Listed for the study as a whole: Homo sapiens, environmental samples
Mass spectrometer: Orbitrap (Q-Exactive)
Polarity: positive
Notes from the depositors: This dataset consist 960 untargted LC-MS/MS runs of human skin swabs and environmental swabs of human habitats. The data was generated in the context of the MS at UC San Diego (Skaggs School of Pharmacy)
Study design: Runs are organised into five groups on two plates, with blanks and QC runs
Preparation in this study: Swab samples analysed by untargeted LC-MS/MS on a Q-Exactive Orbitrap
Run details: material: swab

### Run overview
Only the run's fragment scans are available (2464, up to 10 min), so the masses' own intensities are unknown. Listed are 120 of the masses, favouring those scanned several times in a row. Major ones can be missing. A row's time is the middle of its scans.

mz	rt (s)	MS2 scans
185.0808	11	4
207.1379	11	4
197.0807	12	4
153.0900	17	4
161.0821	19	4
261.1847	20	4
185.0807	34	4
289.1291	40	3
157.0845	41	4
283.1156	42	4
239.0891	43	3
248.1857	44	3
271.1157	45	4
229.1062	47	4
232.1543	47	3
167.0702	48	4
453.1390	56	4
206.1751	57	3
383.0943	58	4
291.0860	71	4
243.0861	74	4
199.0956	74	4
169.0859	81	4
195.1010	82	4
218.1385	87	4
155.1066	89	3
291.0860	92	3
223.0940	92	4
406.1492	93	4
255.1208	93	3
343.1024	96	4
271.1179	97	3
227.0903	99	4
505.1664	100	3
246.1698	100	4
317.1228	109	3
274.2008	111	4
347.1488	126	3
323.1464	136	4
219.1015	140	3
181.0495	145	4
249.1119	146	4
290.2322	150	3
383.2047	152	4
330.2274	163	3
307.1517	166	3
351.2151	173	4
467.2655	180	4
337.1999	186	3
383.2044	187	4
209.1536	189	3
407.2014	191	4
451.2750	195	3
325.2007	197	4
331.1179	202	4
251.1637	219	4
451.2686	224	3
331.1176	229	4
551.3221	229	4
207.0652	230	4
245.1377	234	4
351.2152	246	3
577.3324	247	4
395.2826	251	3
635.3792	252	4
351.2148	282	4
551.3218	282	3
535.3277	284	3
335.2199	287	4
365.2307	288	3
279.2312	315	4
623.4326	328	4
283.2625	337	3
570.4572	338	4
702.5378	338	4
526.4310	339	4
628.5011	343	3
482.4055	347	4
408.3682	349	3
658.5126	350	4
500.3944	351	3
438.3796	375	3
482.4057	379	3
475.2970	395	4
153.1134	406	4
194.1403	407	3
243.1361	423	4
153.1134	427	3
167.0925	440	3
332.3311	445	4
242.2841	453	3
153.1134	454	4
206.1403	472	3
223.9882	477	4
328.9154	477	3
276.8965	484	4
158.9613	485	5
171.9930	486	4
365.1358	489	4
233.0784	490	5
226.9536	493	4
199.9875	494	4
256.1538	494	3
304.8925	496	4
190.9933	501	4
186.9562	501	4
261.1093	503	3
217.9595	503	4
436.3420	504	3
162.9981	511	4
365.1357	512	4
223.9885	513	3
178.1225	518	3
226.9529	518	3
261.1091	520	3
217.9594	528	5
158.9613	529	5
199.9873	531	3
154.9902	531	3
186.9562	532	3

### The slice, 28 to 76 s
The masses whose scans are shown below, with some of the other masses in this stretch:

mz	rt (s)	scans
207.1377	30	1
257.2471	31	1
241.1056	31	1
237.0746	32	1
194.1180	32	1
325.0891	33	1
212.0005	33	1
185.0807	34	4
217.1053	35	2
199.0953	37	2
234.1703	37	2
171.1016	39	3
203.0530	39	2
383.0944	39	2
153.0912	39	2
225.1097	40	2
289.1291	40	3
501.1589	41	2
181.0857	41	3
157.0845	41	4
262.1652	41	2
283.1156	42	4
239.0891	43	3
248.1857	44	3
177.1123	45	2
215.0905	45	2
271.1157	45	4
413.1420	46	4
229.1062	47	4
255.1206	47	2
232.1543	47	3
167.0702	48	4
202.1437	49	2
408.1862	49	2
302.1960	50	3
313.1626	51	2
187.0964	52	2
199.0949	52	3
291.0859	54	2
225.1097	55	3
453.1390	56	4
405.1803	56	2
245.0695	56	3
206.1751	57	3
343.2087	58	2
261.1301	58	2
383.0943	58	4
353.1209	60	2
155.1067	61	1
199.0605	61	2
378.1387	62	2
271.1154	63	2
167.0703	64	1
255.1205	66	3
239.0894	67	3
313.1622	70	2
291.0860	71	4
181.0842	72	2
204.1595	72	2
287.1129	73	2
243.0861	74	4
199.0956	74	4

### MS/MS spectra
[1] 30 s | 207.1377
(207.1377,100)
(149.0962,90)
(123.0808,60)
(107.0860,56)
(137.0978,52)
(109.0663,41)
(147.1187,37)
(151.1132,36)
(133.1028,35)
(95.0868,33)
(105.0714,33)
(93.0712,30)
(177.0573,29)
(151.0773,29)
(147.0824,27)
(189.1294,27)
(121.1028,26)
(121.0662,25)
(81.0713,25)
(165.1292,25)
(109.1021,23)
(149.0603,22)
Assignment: Ion formula C13H19O2+; adduct and structure open. A better scan would help confirm this.

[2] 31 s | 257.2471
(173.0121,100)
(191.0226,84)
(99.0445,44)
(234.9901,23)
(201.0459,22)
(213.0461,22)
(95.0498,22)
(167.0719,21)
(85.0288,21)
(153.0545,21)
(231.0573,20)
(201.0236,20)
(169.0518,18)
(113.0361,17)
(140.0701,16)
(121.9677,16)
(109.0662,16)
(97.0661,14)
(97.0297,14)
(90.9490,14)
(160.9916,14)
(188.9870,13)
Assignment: Reads as inorganic or metal-containing ion. A better scan would help confirm this.

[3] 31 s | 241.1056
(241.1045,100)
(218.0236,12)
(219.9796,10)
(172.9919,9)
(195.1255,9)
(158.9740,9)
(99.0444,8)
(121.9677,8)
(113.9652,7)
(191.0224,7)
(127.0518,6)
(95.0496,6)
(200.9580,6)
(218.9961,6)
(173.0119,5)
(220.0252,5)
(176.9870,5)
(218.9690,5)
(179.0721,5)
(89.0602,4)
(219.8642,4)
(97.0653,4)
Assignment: Small ions: 99.0444 C5H7O2+, 97.0653 C6H9O+, 95.0496 C6H7O+, 89.0602 C4H9O2+.

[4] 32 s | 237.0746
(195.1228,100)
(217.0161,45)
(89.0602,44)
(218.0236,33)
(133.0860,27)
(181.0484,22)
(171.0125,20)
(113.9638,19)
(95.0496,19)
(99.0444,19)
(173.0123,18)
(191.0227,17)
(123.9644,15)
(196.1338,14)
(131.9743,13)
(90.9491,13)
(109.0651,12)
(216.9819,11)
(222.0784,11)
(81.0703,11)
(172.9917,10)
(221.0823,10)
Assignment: Small ions: 109.0651 C7H9O+, 99.0444 C5H7O2+, 95.0496 C6H7O+, 89.0602 C4H9O2+, 81.0703 C6H9+.

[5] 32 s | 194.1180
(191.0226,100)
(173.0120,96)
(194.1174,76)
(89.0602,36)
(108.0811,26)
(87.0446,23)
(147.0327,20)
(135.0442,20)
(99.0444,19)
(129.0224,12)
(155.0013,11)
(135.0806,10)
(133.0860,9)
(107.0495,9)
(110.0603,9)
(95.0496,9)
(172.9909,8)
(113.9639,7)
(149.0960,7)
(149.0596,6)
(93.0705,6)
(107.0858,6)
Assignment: Ion formula C11H16NO2+; adduct and structure open. A better scan would help confirm this. Much of the strong signal is not assigned to this ion.

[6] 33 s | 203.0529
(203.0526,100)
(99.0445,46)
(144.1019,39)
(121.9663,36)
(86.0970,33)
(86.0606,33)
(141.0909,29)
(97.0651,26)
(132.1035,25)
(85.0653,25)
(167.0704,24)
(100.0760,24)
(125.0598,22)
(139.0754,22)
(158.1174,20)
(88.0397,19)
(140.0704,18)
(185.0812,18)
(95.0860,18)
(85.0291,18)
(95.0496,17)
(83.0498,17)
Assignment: No annotation.

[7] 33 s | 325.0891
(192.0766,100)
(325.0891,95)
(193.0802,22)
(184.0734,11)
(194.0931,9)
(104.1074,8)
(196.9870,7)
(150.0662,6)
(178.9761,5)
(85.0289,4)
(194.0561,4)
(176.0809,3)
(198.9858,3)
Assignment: Tentative composition C13H18NaO8+.
Peak assignments:
  m/z 85.0289 C4H5O2+
  m/z 325.0891 C13H18NaO8+ precursor

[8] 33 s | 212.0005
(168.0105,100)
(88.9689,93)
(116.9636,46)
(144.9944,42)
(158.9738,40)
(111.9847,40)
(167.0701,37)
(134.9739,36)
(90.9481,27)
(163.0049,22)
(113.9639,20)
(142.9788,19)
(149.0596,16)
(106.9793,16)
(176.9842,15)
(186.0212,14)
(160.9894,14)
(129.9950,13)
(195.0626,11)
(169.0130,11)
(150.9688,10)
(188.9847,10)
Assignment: Likely iron adduct ion: FeC7H10NO3+.

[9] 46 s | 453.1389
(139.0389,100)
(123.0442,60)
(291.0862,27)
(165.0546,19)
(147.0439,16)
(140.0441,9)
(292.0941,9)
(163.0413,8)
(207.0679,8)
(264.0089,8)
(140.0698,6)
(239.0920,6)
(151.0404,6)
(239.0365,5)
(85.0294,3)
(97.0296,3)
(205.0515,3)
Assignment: Likely formula C21H24O11 ([M+H]+, ion C21H25O11+).
Peak assignments:
  m/z 123.0442 C7H7O2+
  m/z 139.0389 C7H7O3+
  m/z 147.0439 C9H7O2+
  m/z 165.0546 C9H9O3+
  m/z 239.0920 C12H15O5+
  m/z 291.0862 C15H15O6+
Possible structures for C21H24O11 [M+H]+ (probability):
  Catechin 7-O-glucopyranoside, OCC1OC(Oc2cc(O)c3c(c2)OC(c2ccc(O)c(O)c2)C(O)C3)C(O)C(O)C1O 0.50
  Catechin-5-O-glucoside, OCC1OC(Oc2cc(O)cc3c2CC(O)C(c2ccc(O)c(O)c2)O3)C(O)C(O)C1O 0.17
  Catechin 4'-O-glucopyranoside, OCC1OC(Oc2ccc(C3Oc4cc(O)cc(O)c4CC3O)cc2O)C(O)C(O)C1O 0.07
  Catechin 3'-glucoside, OCC1OC(Oc2cc(C3Oc4cc(O)cc(O)c4CC3O)ccc2O)C(O)C(O)C1O 0.05
  not listed 0.21

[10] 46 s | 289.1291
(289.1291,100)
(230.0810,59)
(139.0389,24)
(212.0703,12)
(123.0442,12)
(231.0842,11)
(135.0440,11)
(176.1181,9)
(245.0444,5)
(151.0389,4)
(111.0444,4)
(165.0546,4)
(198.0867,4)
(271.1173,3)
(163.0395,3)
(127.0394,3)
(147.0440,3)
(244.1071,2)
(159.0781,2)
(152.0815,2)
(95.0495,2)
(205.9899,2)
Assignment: Likely formula C14H16N4O3 ([M+H]+, ion C14H17N4O3+).
Peak assignments:
  m/z 111.0444 C6H7O2+
  m/z 123.0442 C7H7O2+
  m/z 127.0394 C6H7O3+
  m/z 135.0440 C8H7O2+
  m/z 139.0389 C7H7O3+
  m/z 147.0440 C9H7O2+
  m/z 151.0389 C8H7O3+
  m/z 163.0395 C9H7O3+
  m/z 165.0546 C9H9O3+
  m/z 176.1181 C10H14N3+
  m/z 198.0867 C8H12N3O3+ loss of C6H5N
  m/z 212.0703 C13H10NO2+ loss of CH7N3O
  m/z 230.0810 C13H12NO3+ loss of CH5N3
  m/z 289.1291 C14H17N4O3+ precursor

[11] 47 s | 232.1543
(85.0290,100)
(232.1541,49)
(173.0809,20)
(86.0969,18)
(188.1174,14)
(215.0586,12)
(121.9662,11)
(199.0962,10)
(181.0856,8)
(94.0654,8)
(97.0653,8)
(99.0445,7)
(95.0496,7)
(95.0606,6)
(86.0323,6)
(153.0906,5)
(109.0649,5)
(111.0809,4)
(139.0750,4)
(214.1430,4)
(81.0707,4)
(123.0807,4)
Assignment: Level 3: CAR 4:0 | C11H21NO4 | [M+H]+.
Peak assignments:
  m/z 85.0290 C4H5O2+
  m/z 86.0969 C5H12N+
  m/z 94.0654 C6H8N+
  m/z 95.0496 C6H7O+
  m/z 97.0653 C6H9O+
  m/z 99.0445 C5H7O2+
  m/z 109.0649 C7H9O+
  m/z 111.0809 C7H11O+
  m/z 139.0750 C8H11O2+
  m/z 173.0809 C8H13O4+ loss of C3H9N
  m/z 232.1541 C11H22NO4+ precursor

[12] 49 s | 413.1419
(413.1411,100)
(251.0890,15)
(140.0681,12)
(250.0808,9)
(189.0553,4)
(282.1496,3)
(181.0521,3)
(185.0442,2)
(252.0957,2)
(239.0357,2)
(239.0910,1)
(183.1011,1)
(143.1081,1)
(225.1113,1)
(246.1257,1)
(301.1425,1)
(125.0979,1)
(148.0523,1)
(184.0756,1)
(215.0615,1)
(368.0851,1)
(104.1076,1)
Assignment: Likely formula C17H26O10 ([M+Na]+, ion C17H26NaO10+).
Peak assignments:
  m/z 183.1011 C10H15O3+
  m/z 185.0442 C8H9O5+
  m/z 189.0553 C11H9O3+
  m/z 225.1113 C12H17O4+
  m/z 239.0910 C12H15O5+
  m/z 250.0808 C11H15NaO5+•
  m/z 251.0890 C11H16NaO5+
  m/z 301.1425 C16H22NaO4+
  m/z 413.1411 C17H26NaO10+ precursor
Possible structures for C17H26O10 [M+Na]+ (probability):
  COc1cc(CC(O)CO)cc(OC)c1OC1OC(CO)C(O)C(O)C1O 0.48
  not listed 0.52

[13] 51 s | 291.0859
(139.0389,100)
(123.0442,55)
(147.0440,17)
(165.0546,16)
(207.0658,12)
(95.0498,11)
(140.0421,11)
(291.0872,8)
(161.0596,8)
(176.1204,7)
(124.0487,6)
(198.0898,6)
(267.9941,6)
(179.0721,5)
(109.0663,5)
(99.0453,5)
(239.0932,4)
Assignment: Tentative: epicatechin (C15H14O6, [M+H]+), Oc1cc(O)c2c(c1)OC(c1ccc(O)c(O)c1)C(O)C2, or a close isomer. The isomer 3`,4,4`,5,7-Pentahydroxyflavan (Oc1cc(O)c2c(c1)OC(c1ccc(O)c(O)c1)CC2O) fits about as well.
Peak assignments:
  m/z 95.0498 C6H7O+
  m/z 123.0442 C7H7O2+
  m/z 139.0389 C7H7O3+
  m/z 147.0440 C9H7O2+
  m/z 161.0596 C10H9O2+
  m/z 165.0546 C9H9O3+
  m/z 207.0658 C11H11O4+ loss of C4H4O2
  m/z 291.0872 C15H15O6+ precursor

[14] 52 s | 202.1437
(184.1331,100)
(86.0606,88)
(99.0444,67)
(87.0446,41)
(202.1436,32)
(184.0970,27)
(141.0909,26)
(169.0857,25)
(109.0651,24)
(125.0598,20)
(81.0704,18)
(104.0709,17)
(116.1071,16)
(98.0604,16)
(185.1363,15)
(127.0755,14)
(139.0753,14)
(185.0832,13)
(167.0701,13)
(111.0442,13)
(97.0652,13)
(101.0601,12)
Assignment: Likely formula C10H19NO3 ([M+H]+, ion C10H20NO3+).
Peak assignments:
  m/z 81.0704 C6H9+
  m/z 86.0606 C4H8NO+
  m/z 87.0446 C4H7O2+
  m/z 97.0652 C6H9O+
  m/z 98.0604 C5H8NO+
  m/z 99.0444 C5H7O2+
  m/z 101.0601 C5H9O2+
  m/z 104.0709 C4H10NO2+ loss of C6H10O
  m/z 109.0651 C7H9O+
  m/z 111.0442 C6H7O2+
  m/z 116.1071 C6H14NO+ loss of C4H6O2
  m/z 125.0598 C7H9O2+
  m/z 127.0755 C7H11O2+ loss of C3H9NO
  m/z 139.0753 C8H11O2+
  m/z 141.0909 C8H13O2+ loss of C2H7NO
  m/z 184.1331 C10H18NO2+ loss of H2O
  m/z 202.1436 C10H20NO3+ precursor

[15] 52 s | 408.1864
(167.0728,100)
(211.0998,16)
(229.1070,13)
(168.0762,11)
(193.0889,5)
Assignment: Appears at about the same time as scan 12, and together they fit one molecule, C17H26O10, as [M+Na]+ there and [M+NH4]+ here. So this ion is probably C17H30NO10+.
Peak assignments:
  m/z 167.0728 C12H9N+•
  m/z 211.0998 C14H13NO+•
  m/z 229.1070 C11H17O5+

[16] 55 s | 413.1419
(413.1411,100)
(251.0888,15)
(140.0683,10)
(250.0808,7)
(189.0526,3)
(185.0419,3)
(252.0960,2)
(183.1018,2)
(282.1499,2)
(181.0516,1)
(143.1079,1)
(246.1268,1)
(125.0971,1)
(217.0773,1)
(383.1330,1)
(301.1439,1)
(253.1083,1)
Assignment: Likely formula C17H26O10 ([M+Na]+, ion C17H26NaO10+).
Peak assignments:
  m/z 183.1018 C10H15O3+
  m/z 185.0419 C6H10NaO5+
  m/z 189.0526 C9H10NaO3+
  m/z 250.0808 C11H15NaO5+•
  m/z 251.0888 C11H16NaO5+
  m/z 413.1411 C17H26NaO10+ precursor
Possible structures for C17H26O10 [M+Na]+ (probability):
  COc1cc(CC(O)CO)cc(OC)c1OC1OC(CO)C(O)C(O)C1O 0.48
  not listed 0.52

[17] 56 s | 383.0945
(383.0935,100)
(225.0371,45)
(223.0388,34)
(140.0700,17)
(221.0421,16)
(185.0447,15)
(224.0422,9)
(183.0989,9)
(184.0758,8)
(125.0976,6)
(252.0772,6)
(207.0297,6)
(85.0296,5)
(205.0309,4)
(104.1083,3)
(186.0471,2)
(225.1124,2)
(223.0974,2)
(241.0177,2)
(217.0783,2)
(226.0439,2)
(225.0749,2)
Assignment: Likely formula C15H20O10 ([M+Na]+, ion C15H20NaO10+).
Peak assignments:
  m/z 183.0989 C8H16NaO3+
  m/z 185.0447 C8H9O5+
  m/z 207.0297 C10H7O5+
  m/z 221.0421 C9H10NaO5+
  m/z 223.0974 C12H15O4+
  m/z 225.0371 C8H10NaO6+
  m/z 225.0749 C11H13O5+
  m/z 225.1124 C12H17O4+
  m/z 383.0935 C15H20NaO10+ precursor

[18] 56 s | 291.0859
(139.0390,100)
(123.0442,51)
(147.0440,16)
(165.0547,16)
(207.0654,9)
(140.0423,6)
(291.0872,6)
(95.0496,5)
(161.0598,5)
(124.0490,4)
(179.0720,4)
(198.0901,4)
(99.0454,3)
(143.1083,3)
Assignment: C15H14O6, seen as [M+H]+. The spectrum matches epicatechin, Oc1cc(O)c2c(c1)OC(c1ccc(O)c(O)c1)C(O)C2 (MSI level 2). The spectrum does not separate it from 3`,4,4`,5,7-Pentahydroxyflavan (Oc1cc(O)c2c(c1)OC(c1ccc(O)c(O)c1)CC2O).
Peak assignments:
  m/z 95.0496 C6H7O+
  m/z 123.0442 C7H7O2+
  m/z 139.0390 C7H7O3+
  m/z 147.0440 C9H7O2+
  m/z 161.0598 C10H9O2+
  m/z 165.0547 C9H9O3+
  m/z 207.0654 C11H11O4+ loss of C4H4O2
  m/z 291.0872 C15H15O6+ precursor

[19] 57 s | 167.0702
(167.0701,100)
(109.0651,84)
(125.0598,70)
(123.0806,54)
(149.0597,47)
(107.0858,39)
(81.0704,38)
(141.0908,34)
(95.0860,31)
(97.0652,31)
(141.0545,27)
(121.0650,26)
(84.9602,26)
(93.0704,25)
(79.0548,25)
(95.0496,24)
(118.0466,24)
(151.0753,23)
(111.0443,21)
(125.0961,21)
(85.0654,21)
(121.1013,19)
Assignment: Precursor ion composition C9H11O3+; no structure assigned.
Peak assignments:
  m/z 79.0548 C6H7+ loss of C3H4O3
  m/z 81.0704 C6H9+ loss of C3H2O3
  m/z 85.0654 C5H9O+ loss of C4H2O2
  m/z 93.0704 C7H9+ loss of C2H2O3
  m/z 95.0496 C6H7O+ loss of C3H4O2
  m/z 95.0860 C7H11+ loss of C2O3
  m/z 97.0652 C6H9O+ loss of C3H2O2
  m/z 109.0651 C7H9O+ loss of C2H2O2
  m/z 111.0443 C6H7O2+ loss of C3H4O
  m/z 121.0650 C8H9O+ loss of CH2O2
  m/z 125.0598 C7H9O2+ loss of C2H2O
  m/z 141.0545 C7H9O3+ loss of C2H2
  m/z 149.0597 C9H9O2+ loss of H2O
  m/z 167.0701 C9H11O3+ precursor

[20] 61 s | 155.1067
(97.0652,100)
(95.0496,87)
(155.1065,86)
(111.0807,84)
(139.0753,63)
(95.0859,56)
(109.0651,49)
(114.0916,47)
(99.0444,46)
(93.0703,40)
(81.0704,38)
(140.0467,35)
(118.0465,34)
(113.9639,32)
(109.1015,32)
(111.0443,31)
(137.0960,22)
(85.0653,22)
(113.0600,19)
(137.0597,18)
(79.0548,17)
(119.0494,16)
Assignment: Likely formula C9H14O2 ([M+H]+, ion C9H15O2+).
Peak assignments:
  m/z 79.0548 C6H7+ loss of C3H8O2
  m/z 81.0704 C6H9+ loss of C3H6O2
  m/z 85.0653 C5H9O+ loss of C4H6O
  m/z 93.0703 C7H9+ loss of C2H6O2
  m/z 95.0496 C6H7O+ loss of C3H8O
  m/z 95.0859 C7H11+ loss of C2H4O2
  m/z 97.0652 C6H9O+ loss of C3H6O
  m/z 99.0444 C5H7O2+ loss of C4H8
  m/z 109.0651 C7H9O+ loss of C2H6O
  m/z 109.1015 C8H13+ loss of CH2O2
  m/z 111.0443 C6H7O2+ loss of C3H8
  m/z 111.0807 C7H11O+ loss of C2H4O
  m/z 113.0600 C6H9O2+ loss of C3H6
  m/z 137.0960 C9H13O+ loss of H2O
  m/z 139.0753 C8H11O2+ loss of CH4
  m/z 155.1065 C9H15O2+ precursor

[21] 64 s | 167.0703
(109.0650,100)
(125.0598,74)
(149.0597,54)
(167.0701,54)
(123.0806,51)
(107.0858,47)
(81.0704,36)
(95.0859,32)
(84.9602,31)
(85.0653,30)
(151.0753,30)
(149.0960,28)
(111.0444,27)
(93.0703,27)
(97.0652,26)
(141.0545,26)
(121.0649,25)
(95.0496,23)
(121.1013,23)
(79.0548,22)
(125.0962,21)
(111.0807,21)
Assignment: Ion formula C9H11O3+; adduct and structure open.
Peak assignments:
  m/z 79.0548 C6H7+ loss of C3H4O3
  m/z 81.0704 C6H9+ loss of C3H2O3
  m/z 85.0653 C5H9O+ loss of C4H2O2
  m/z 93.0703 C7H9+ loss of C2H2O3
  m/z 95.0496 C6H7O+ loss of C3H4O2
  m/z 95.0859 C7H11+ loss of C2O3
  m/z 97.0652 C6H9O+ loss of C3H2O2
  m/z 109.0650 C7H9O+ loss of C2H2O2
  m/z 111.0444 C6H7O2+ loss of C3H4O
  m/z 111.0807 C7H11O+ loss of C2O2
  m/z 121.0649 C8H9O+ loss of CH2O2
  m/z 125.0598 C7H9O2+ loss of C2H2O
  m/z 141.0545 C7H9O3+ loss of C2H2
  m/z 149.0597 C9H9O2+ loss of H2O
  m/z 167.0701 C9H11O3+ precursor

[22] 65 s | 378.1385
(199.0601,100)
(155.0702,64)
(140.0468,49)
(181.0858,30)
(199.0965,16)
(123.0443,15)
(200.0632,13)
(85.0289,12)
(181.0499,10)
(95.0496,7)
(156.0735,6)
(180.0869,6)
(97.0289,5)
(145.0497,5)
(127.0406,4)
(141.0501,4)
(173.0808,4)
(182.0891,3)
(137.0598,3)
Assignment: Elutes with scan 17, and together they fit one molecule, C15H20O10, as [M+Na]+ there and [M+NH4]+ here. [M+NH4]+ of C15H20O10: Glucosyringic acid, COc1cc(C(=O)O)cc(OC)c1OC1OC(CO)C(O)C(O)C1O, or an isomer much like it.
Peak assignments:
  m/z 85.0289 C4H5O2+
  m/z 95.0496 C6H7O+
  m/z 97.0289 C5H5O2+
  m/z 123.0443 C7H7O2+
  m/z 140.0468 C7H8O3+•
  m/z 145.0497 C6H9O4+
  m/z 155.0702 C8H11O3+
  m/z 180.0869 C6H14NO5+
  m/z 181.0499 C9H9O4+
  m/z 181.0858 C10H13O3+
  m/z 199.0601 C9H11O5+
  m/z 199.0965 C10H15O4+
Possible structures for C15H20O10 [M+NH4]+ (probability):
  Glucosyringic acid, COc1cc(C(=O)O)cc(OC)c1OC1OC(CO)C(O)C(O)C1O 0.40
  Benzoic acid + 1O, 2MeO, O-Hex, COc1cc(C(=O)OC2OC(CO)C(O)C(O)C2O)cc(OC)c1O 0.12
  not listed 0.48

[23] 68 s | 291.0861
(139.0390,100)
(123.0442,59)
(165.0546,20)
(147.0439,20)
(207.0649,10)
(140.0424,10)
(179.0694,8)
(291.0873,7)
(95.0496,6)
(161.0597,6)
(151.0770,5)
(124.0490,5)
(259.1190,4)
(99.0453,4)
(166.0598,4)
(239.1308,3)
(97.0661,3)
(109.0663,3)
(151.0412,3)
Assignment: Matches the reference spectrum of epicatechin. Formula C15H14O6, ion [M+H]+, structure Oc1cc(O)c2c(c1)OC(c1ccc(O)c(O)c1)C(O)C2. Could also be 3`,4,4`,5,7-Pentahydroxyflavan (Oc1cc(O)c2c(c1)OC(c1ccc(O)c(O)c1)CC2O).
Peak assignments:
  m/z 95.0496 C6H7O+
  m/z 123.0442 C7H7O2+
  m/z 139.0390 C7H7O3+
  m/z 147.0439 C9H7O2+
  m/z 161.0597 C10H9O2+
  m/z 165.0546 C9H9O3+
  m/z 179.0694 C10H11O3+
  m/z 207.0649 C11H11O4+ loss of C4H4O2
  m/z 291.0873 C15H15O6+ precursor

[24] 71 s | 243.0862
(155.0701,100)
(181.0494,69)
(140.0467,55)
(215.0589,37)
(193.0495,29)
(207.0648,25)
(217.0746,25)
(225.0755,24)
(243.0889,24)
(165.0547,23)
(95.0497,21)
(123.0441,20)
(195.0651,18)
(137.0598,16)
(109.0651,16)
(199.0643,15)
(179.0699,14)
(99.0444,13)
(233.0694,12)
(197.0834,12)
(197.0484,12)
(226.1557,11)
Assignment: Likely formula C11H14O6 ([M+H]+, ion C11H15O6+). Likely class: Organooxygen compounds.
Peak assignments:
  m/z 95.0497 C6H7O+
  m/z 99.0444 C5H7O2+
  m/z 109.0651 C7H9O+
  m/z 123.0441 C7H7O2+
  m/z 137.0598 C8H9O2+
  m/z 140.0467 C7H8O3+•
  m/z 155.0701 C8H11O3+ loss of C3H4O3
  m/z 165.0547 C9H9O3+ loss of C2H6O3
  m/z 179.0699 C10H11O3+ loss of CH2O2 + H2O
  m/z 181.0494 C9H9O4+ loss of C2H6O2
  m/z 193.0495 C10H9O4+
  m/z 195.0651 C10H11O4+ loss of CH4O2
  m/z 207.0648 C11H11O4+ loss of 2 H2O
  m/z 225.0755 C11H13O5+ loss of H2O
  m/z 243.0889 C11H15O6+ precursor
Possible structures for C11H14O6 [M+H]+ (probability):
  2,3-dihydroxy-1-(4-hydroxy-3,5-dimethoxyphenyl)propan-1-one, COc1cc(C(=O)C(O)CO)cc(OC)c1O 0.48
  methyl 2-hydroxy-2-(4-hydroxy-3,5-dimethoxyphenyl)acetate, COC(=O)C(O)c1cc(OC)c(O)c(OC)c1 0.04
  not listed 0.48

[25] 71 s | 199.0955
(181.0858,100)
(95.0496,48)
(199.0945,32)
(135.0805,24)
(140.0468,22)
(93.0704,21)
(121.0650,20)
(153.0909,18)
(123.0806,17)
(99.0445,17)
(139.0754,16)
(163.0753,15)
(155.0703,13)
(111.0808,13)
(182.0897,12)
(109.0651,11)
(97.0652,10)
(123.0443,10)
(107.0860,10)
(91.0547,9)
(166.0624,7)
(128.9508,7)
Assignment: Likely formula C10H14O4 ([M+H]+, ion C10H15O4+).
Peak assignments:
  m/z 91.0547 C7H7+
  m/z 93.0704 C7H9+
  m/z 95.0496 C6H7O+
  m/z 97.0652 C6H9O+
  m/z 99.0445 C5H7O2+
  m/z 107.0860 C8H11+ loss of C2H4O4
  m/z 109.0651 C7H9O+ loss of C3H6O3
  m/z 111.0808 C7H11O+ loss of C3H4O3
  m/z 121.0650 C8H9O+ loss of C2H6O3
  m/z 123.0443 C7H7O2+ loss of C3H8O2
  m/z 139.0754 C8H11O2+ loss of C2H4O2
  m/z 140.0468 C7H8O3+•
  m/z 155.0703 C8H11O3+ loss of C2H4O
  m/z 163.0753 C10H11O2+ loss of 2 H2O
  m/z 181.0858 C10H13O3+ loss of H2O
  m/z 199.0945 C10H15O4+ precursor

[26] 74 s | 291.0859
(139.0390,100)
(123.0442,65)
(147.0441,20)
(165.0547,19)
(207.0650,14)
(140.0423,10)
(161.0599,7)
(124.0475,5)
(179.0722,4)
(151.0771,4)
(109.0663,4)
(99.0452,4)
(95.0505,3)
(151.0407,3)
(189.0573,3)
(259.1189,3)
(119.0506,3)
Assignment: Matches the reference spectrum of epicatechin. Formula C15H14O6, ion [M+H]+, structure Oc1cc(O)c2c(c1)OC(c1ccc(O)c(O)c1)C(O)C2. Ambiguous: 3`,4,4`,5,7-Pentahydroxyflavan (Oc1cc(O)c2c(c1)OC(c1ccc(O)c(O)c1)CC2O) fits too.
Peak assignments:
  m/z 123.0442 C7H7O2+
  m/z 139.0390 C7H7O3+
  m/z 147.0441 C9H7O2+
  m/z 161.0599 C10H9O2+
  m/z 165.0547 C9H9O3+
  m/z 207.0650 C11H11O4+ loss of C4H4O2

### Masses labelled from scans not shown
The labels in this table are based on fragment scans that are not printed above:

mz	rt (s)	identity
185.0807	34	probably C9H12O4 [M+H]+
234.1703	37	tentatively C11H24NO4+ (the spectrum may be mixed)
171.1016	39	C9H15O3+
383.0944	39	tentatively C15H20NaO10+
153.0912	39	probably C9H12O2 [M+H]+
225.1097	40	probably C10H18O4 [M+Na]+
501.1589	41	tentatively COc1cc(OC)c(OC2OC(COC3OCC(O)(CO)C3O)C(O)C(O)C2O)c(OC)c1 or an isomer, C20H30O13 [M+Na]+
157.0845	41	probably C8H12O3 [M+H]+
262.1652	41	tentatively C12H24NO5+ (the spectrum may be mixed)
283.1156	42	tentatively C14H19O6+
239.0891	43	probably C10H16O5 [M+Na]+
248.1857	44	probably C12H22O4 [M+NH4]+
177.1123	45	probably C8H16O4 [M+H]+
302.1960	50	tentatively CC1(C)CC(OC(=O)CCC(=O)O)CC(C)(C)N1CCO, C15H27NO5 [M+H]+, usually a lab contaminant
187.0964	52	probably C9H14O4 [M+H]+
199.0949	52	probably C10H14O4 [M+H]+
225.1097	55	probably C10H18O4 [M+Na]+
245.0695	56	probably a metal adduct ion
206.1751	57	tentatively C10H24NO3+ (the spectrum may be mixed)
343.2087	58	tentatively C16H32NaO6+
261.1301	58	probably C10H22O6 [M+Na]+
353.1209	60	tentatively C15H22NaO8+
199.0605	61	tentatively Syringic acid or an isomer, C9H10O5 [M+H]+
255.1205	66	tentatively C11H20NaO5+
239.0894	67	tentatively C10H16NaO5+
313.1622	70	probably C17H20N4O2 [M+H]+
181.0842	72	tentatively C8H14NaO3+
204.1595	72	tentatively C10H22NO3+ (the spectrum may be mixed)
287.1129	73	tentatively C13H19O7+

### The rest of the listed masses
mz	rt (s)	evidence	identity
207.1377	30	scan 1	probably C13H19O2+
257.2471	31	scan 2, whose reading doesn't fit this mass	unassigned
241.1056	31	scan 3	unassigned
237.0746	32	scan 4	unassigned
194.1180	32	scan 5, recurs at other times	probably C11H16NO2+ (the spectrum may be mixed) (perhaps background, or a peak's tail)
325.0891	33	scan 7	tentatively C13H18NaO8+
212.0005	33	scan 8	probably an iron adduct ion
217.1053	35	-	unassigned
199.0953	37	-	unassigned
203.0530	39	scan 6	unassigned
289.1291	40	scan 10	probably C14H16N4O3 [M+H]+
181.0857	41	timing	probably [M+H-2H2O]+ of the molecule that gives 239.0891 (C10H16O5)
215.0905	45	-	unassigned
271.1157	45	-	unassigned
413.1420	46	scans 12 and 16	probably C17H26O10 [M+Na]+
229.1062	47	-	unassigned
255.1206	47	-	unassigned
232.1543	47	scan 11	CAR 4:0, C11H21NO4 [M+H]+
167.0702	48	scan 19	C9H11O3+
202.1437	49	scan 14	probably C10H19NO3 [M+H]+
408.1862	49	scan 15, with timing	probably [M+NH4]+ of the molecule that gives 413.1420 (C17H26O10)
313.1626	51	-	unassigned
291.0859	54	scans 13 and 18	putatively epicatechin or an isomer, C15H14O6 [M+H]+
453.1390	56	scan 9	probably C21H24O11 [M+H]+
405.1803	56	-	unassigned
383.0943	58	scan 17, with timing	probably [M+Na]+ of the molecule that gives 378.1387 (Glucosyringic acid or an isomer)
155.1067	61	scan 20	probably C9H14O2 [M+H]+
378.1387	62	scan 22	Glucosyringic acid or an isomer, C15H20O10 [M+NH4]+
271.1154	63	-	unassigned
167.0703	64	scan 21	C9H11O3+
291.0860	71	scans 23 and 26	putatively epicatechin or an isomer, C15H14O6 [M+H]+
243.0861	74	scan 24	probably C11H14O6 [M+H]+
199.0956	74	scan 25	probably C10H14O4 [M+H]+

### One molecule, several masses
- At 43 s, 2 masses probably come from one molecule, C10H16O5: 239.0891 [M+Na]+ and 181.0857 [M+H-2H2O]+.
- At 46 s, 2 masses probably come from one molecule, C17H26O10: 413.1420 [M+Na]+ and 408.1862 [M+NH4]+.
- At 62 s, 2 masses probably come from one molecule, Glucosyringic acid or an isomer (C15H20O10): 378.1387 [M+NH4]+ and 383.0943 [M+Na]+.